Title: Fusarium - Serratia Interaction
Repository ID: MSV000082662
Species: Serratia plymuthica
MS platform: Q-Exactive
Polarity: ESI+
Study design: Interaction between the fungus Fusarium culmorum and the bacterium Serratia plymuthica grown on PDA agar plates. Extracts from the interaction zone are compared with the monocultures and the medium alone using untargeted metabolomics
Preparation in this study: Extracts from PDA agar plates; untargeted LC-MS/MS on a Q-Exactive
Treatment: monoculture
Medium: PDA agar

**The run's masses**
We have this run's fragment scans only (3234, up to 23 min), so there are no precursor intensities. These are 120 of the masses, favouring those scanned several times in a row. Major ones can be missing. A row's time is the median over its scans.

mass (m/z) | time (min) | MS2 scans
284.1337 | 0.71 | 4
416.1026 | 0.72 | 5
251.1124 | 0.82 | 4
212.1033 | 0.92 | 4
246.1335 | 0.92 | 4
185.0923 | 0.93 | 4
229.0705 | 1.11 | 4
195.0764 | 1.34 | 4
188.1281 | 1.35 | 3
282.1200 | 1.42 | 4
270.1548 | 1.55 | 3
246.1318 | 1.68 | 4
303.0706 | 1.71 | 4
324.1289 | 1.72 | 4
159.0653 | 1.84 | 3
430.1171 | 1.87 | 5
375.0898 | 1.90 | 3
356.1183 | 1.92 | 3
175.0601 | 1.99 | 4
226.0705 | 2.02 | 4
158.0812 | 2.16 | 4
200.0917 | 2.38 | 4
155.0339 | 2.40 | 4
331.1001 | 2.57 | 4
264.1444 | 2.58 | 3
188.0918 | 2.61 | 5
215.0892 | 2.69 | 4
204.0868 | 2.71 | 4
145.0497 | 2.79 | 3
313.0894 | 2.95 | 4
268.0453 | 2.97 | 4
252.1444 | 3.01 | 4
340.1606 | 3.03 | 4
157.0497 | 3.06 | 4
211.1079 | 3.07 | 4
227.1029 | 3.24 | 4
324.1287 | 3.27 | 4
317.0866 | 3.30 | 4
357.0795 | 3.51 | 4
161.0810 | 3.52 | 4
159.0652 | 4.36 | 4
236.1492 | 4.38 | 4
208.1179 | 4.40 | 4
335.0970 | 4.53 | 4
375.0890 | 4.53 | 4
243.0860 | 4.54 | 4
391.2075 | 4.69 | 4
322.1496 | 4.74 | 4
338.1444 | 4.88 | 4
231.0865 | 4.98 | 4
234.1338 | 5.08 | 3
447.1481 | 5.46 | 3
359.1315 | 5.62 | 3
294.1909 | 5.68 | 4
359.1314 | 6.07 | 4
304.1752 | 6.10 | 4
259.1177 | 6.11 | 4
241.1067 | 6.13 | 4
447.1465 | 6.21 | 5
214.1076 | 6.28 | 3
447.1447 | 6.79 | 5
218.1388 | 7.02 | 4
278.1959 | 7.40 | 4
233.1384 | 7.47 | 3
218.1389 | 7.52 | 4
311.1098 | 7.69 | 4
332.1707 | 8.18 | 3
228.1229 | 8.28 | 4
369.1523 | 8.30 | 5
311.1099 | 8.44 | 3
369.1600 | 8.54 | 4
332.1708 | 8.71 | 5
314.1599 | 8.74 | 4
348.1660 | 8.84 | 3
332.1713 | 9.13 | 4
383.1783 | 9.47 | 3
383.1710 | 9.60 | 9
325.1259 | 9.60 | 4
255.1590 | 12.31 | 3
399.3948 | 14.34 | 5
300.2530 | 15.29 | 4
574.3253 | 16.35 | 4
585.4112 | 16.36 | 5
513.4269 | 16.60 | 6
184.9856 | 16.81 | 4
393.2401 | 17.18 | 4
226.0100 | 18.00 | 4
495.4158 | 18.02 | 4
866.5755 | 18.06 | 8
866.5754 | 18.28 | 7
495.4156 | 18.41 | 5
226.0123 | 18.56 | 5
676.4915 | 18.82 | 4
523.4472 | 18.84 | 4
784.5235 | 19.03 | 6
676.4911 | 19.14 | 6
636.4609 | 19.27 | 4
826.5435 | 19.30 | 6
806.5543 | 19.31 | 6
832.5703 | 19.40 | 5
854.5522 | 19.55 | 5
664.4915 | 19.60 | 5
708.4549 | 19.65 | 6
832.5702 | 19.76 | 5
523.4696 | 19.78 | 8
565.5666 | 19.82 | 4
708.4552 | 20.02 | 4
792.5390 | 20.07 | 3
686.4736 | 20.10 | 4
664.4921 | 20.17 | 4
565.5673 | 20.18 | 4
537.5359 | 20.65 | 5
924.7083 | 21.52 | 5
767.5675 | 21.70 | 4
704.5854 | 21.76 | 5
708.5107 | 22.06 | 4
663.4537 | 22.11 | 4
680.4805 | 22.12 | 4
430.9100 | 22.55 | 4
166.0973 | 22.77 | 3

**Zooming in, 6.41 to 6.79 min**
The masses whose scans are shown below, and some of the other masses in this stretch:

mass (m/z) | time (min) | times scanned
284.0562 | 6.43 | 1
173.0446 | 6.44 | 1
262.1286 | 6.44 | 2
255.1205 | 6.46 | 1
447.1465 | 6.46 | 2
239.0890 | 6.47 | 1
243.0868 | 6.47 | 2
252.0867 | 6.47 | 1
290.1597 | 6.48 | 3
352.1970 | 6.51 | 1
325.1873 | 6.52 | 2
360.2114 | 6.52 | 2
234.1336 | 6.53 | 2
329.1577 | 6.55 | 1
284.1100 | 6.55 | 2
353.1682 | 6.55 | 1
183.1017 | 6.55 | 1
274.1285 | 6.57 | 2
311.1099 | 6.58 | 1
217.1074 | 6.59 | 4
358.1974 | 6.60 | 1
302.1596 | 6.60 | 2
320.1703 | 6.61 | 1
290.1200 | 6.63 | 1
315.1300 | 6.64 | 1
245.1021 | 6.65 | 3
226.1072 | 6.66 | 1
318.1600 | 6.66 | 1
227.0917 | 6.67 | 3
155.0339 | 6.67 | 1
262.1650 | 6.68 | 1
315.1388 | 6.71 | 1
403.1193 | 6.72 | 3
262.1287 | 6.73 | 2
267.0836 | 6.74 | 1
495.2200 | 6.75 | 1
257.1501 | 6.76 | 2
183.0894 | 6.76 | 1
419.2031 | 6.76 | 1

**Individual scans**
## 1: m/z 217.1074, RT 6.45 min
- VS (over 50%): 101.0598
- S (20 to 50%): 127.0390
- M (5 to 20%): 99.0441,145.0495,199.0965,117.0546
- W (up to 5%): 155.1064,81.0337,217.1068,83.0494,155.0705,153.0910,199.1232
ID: Best ion formula, uncertain: C10H17O5+.
Fragment ions:
217.1068 C10H17O5+ precursor
199.0965 C10H15O4+ (H2O lost)
145.0495 C6H9O4+ (C4H8O lost)
127.0390 C6H7O3+ (C4H10O2 lost)
117.0546 C5H9O3+
101.0598 C5H9O2+
99.0441 C5H7O2+

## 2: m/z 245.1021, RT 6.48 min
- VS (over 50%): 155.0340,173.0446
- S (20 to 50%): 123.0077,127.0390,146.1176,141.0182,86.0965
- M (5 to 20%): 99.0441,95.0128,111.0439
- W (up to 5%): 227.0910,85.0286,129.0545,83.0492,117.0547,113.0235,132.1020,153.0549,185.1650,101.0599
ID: Mass differences fit C6H10O4 to 99.0441. Small ions: 99.0441 C5H7O2+, 95.0128 C5H3O2+, 86.0965 C5H12N+. Often a marker: 86.0965 (leucine or isoleucine immonium); isomers are possible.

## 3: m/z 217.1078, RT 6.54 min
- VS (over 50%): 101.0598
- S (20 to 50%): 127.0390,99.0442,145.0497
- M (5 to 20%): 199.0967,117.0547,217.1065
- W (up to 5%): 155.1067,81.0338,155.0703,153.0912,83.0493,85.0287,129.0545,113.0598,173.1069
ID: Best ion formula, uncertain: C10H17O5+.
Fragment ions:
217.1065 C10H17O5+ precursor
199.0967 C10H15O4+ (H2O lost)
155.1067 C9H15O2+ (CH2O3 lost)
155.0703 C8H11O3+ (C2H6O2 lost)
145.0497 C6H9O4+ (C4H8O lost)
127.0390 C6H7O3+ (C4H10O2 lost)
117.0547 C5H9O3+
101.0598 C5H9O2+
99.0442 C5H7O2+
81.0338 C5H5O+

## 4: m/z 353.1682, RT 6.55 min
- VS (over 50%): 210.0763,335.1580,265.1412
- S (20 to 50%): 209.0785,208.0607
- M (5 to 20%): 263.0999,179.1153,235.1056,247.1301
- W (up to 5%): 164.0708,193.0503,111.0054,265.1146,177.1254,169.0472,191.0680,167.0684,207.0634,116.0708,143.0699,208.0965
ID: Mass differences fit H2O to 335.1580. Ranked ion formulas (unconfirmed): C15H26N2NaO6+, score 0.70. Top candidate: [M+Na]+ of C15H26N2O6. Assuming C15H26N2NaO6+: fragments: 335.1580 C15H24N2NaO5+, 265.1412 C13H22NaO4+, 263.0999 C11H16N2NaO4+, 235.1056 C10H16N2NaO3+, 210.0763 C10H12NO4+, 209.0785 C9H14NaO4+, 179.1153 C8H16N2NaO+.

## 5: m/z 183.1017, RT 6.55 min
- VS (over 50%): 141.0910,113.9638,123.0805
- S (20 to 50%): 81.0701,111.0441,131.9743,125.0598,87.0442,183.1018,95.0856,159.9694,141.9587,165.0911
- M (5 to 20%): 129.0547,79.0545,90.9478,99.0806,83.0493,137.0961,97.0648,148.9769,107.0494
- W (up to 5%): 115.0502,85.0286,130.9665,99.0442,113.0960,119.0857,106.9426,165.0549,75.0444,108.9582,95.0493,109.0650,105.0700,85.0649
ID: Composition C10H15O3+; not identified further.
Fragment ions:
183.1018 C10H15O3+ precursor
165.0911 C10H13O2+ (H2O lost)
141.0910 C8H13O2+ (C2H2O lost)
137.0961 C9H13O+ (CH2O2 lost)
129.0547 C6H9O3+ (C4H6 lost)
125.0598 C7H9O2+ (C3H6O lost)
123.0805 C8H11O+ (C2H4O2 lost)
111.0441 C6H7O2+ (C4H8O lost)
107.0494 C7H7O+ (C3H8O2 lost)
99.0806 C6H11O+ (C4H4O2 lost)
97.0648 C6H9O+ (C4H6O2 lost)
95.0856 C7H11+ (C3H4O3 lost)
87.0442 C4H7O2+ (C6H8O lost)
83.0493 C5H7O+
81.0701 C6H9+
79.0545 C6H7+

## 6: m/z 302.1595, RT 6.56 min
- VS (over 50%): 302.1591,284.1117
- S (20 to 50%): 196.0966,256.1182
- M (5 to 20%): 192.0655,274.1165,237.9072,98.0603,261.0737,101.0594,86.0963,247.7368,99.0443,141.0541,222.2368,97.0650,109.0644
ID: Best ion formula, uncertain: C14H24NO6+. This ion alone may not settle the call.

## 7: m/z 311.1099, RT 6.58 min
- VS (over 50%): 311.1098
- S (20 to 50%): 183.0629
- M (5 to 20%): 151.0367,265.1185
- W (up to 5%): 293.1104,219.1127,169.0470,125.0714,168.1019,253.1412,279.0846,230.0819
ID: Ion C13H20NaO7+, likely [M+Na]+ of C13H20O7; structure open.
Structure candidates for C13H20O7 [M+Na]+, most likely first:
O=C(O)CCCCCC(=O)OC(=O)CCCCC(=O)O (in silico): 0.10
none of these: 0.90
Fragment ions:
311.1098 C13H20NaO7+ precursor
183.0629 C7H12NaO4+
151.0367 C6H8NaO3+

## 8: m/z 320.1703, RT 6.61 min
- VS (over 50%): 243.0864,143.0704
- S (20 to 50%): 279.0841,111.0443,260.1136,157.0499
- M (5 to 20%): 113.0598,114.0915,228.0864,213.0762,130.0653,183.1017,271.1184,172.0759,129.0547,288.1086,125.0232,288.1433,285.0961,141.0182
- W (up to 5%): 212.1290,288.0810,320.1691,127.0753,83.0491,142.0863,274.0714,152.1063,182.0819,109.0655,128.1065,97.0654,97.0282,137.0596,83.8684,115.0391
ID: Best ion formula, uncertain: C14H26NO7+.
Fragment ions:
320.1691 C14H26NO7+ precursor
288.1433 C13H22NO6+ (CH4O lost)
271.1184 C13H19O6+
260.1136 C11H18NO6+ (C3H8O lost)
243.0864 C11H15O6+
212.1290 C11H18NO3+
183.1017 C10H15O3+
172.0759 C11H10NO+
157.0499 C7H9O4+
143.0704 C7H11O3+
141.0182 C6H5O4+
130.0653 C9H8N+
129.0547 C6H9O3+
127.0753 C7H11O2+
125.0232 C6H5O3+
114.0915 C6H12NO+
113.0598 C6H9O2+
111.0443 C6H7O2+

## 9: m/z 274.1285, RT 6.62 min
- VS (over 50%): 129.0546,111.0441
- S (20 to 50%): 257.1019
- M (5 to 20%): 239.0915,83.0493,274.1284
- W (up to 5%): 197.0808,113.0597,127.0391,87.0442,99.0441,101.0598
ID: Composition C12H20NO6+; not identified further.
Fragment ions:
274.1284 C12H20NO6+ precursor
257.1019 C12H17O6+ (NH3 lost)
239.0915 C12H15O5+ (H2O + NH3 lost)
129.0546 C6H9O3+
111.0441 C6H7O2+
83.0493 C5H7O+

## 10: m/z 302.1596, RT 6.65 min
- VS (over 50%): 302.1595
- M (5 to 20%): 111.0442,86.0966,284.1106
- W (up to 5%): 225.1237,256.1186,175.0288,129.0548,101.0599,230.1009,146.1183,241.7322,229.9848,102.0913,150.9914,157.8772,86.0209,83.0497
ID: Mass differences fit C2H6O to 256.1186. Small ions: 146.1183 C7H16NO2+, 129.0548 C6H9O3+, 111.0442 C6H7O2+, 101.0599 C5H9O2+, 86.0966 C5H12N+, 83.0497 C5H7O+. Often a marker: 86.0966 (leucine or isoleucine immonium); isomers are possible.

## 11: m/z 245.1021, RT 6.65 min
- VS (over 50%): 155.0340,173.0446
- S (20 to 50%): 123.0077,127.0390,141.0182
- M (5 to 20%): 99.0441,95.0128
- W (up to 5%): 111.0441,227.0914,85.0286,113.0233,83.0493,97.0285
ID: Ion C11H17O6+, likely [M+H]+ of C11H16O6; structure open.
Fragment ions:
227.0914 C11H15O5+ (H2O lost)
173.0446 C7H9O5+ (C4H8O lost)
155.0340 C7H7O4+ (C4H10O2 lost)
141.0182 C6H5O4+
127.0390 C6H7O3+
111.0441 C6H7O2+
99.0441 C5H7O2+
95.0128 C5H3O2+
85.0286 C4H5O2+

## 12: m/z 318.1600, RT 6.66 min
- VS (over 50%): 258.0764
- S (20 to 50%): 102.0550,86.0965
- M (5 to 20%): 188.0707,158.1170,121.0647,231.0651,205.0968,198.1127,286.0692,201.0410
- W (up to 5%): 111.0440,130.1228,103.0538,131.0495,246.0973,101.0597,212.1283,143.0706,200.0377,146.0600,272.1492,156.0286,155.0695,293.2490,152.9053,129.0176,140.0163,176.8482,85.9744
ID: Small ions: 102.0550 C4H8NO2+, 86.0965 C5H12N+. Often a marker: 86.0965 (leucine or isoleucine immonium); isomers are possible.

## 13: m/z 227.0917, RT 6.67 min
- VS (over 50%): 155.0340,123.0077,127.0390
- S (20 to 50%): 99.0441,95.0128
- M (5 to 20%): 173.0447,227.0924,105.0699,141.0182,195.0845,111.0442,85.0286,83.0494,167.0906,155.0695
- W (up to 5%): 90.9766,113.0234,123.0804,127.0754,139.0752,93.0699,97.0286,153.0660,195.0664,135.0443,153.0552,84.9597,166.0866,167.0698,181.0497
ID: Ion C11H15O5+, likely [M+H]+ of C11H14O5; structure open.
Fragment ions:
227.0924 C11H15O5+ precursor
173.0447 C7H9O5+ (C4H6 lost)
155.0695 C8H11O3+ (C3H4O2 lost)
155.0340 C7H7O4+ (C4H8O lost)
141.0182 C6H5O4+ (C5H10O lost)
127.0390 C6H7O3+
111.0442 C6H7O2+
105.0699 C8H9+
99.0441 C5H7O2+
95.0128 C5H3O2+
85.0286 C4H5O2+
83.0494 C5H7O+

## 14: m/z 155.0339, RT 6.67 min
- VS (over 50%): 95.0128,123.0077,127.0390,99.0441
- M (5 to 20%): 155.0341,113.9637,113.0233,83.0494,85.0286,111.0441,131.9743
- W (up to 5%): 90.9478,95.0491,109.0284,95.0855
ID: Composition C7H7O4+; not identified further.
Fragment ions:
155.0341 C7H7O4+ precursor
127.0390 C6H7O3+ (CO lost)
113.0233 C5H5O3+ (C2H2O lost)
111.0441 C6H7O2+ (CO2 lost)
99.0441 C5H7O2+ (C2O2 lost)
95.0128 C5H3O2+ (C2H4O2 lost)
85.0286 C4H5O2+ (C3H2O2 lost)
83.0494 C5H7O+ (C2O3 lost)

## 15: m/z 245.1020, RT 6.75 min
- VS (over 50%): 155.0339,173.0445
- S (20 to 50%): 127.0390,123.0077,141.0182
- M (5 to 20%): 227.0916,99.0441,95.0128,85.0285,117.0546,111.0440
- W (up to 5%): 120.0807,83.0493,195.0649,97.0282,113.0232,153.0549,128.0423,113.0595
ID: Ion C11H17O6+, likely [M+H]+ of C11H16O6; structure open.
Fragment ions:
227.0916 C11H15O5+ (H2O lost)
173.0445 C7H9O5+ (C4H8O lost)
155.0339 C7H7O4+ (C4H10O2 lost)
141.0182 C6H5O4+
127.0390 C6H7O3+
117.0546 C5H9O3+
111.0440 C6H7O2+
99.0441 C5H7O2+
95.0128 C5H3O2+
85.0285 C4H5O2+
83.0493 C5H7O+

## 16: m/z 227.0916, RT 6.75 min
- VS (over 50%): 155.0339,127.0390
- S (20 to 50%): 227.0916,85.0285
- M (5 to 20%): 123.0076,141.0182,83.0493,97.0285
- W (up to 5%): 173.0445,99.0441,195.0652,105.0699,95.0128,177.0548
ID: Composition C11H15O5+; not identified further.
Fragment ions:
227.0916 C11H15O5+ precursor
155.0339 C7H7O4+ (C4H8O lost)
141.0182 C6H5O4+ (C5H10O lost)
127.0390 C6H7O3+
97.0285 C5H5O2+
85.0285 C4H5O2+
83.0493 C5H7O+

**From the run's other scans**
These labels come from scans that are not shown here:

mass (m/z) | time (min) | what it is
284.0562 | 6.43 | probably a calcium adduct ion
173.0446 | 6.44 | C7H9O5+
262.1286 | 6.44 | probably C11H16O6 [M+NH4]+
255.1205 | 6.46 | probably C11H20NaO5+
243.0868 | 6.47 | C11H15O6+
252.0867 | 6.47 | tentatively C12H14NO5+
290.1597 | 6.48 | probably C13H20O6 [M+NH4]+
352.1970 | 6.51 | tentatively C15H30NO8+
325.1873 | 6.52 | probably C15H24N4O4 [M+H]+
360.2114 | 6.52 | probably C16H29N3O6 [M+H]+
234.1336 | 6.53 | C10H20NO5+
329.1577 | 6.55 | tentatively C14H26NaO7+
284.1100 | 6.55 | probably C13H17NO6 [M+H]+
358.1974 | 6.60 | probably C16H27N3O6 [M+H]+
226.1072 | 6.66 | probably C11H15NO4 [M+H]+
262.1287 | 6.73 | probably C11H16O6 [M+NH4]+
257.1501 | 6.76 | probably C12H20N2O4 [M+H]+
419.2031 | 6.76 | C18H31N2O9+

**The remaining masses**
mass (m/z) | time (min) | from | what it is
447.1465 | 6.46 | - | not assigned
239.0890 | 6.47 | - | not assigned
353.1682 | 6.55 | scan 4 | not assigned
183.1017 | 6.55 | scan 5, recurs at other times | C10H15O3+ (perhaps background, or a peak's tail)
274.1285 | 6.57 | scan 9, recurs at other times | C12H20NO6+ (perhaps background, or a peak's tail)
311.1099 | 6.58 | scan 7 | probably C13H20O7 [M+Na]+
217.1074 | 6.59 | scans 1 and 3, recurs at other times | tentatively C10H17O5+ (perhaps background, or a peak's tail)
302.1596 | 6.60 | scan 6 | tentatively C14H24NO6+
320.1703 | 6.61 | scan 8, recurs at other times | tentatively C14H26NO7+ (perhaps background, or a peak's tail)
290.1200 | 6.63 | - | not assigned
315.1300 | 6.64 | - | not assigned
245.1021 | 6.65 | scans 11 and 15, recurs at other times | probably C11H16O6 [M+H]+ (perhaps background, or a peak's tail)
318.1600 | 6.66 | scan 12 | not assigned
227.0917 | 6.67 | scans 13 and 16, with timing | probably [M+H-H2O]+ of the molecule that gives 262.1287 (C11H16O6)
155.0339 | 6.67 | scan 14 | C7H7O4+
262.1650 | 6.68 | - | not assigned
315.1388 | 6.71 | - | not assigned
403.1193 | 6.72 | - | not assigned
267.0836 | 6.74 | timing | probably [M+Na]+ of the molecule that gives 262.1287 (C11H16O6)
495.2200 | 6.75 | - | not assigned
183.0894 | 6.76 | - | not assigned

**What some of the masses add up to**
- At 6.73 min, 3 masses probably come from one molecule, C11H16O6: 262.1287 [M+NH4]+, 267.0836 [M+Na]+ and 227.0917 [M+H-H2O]+.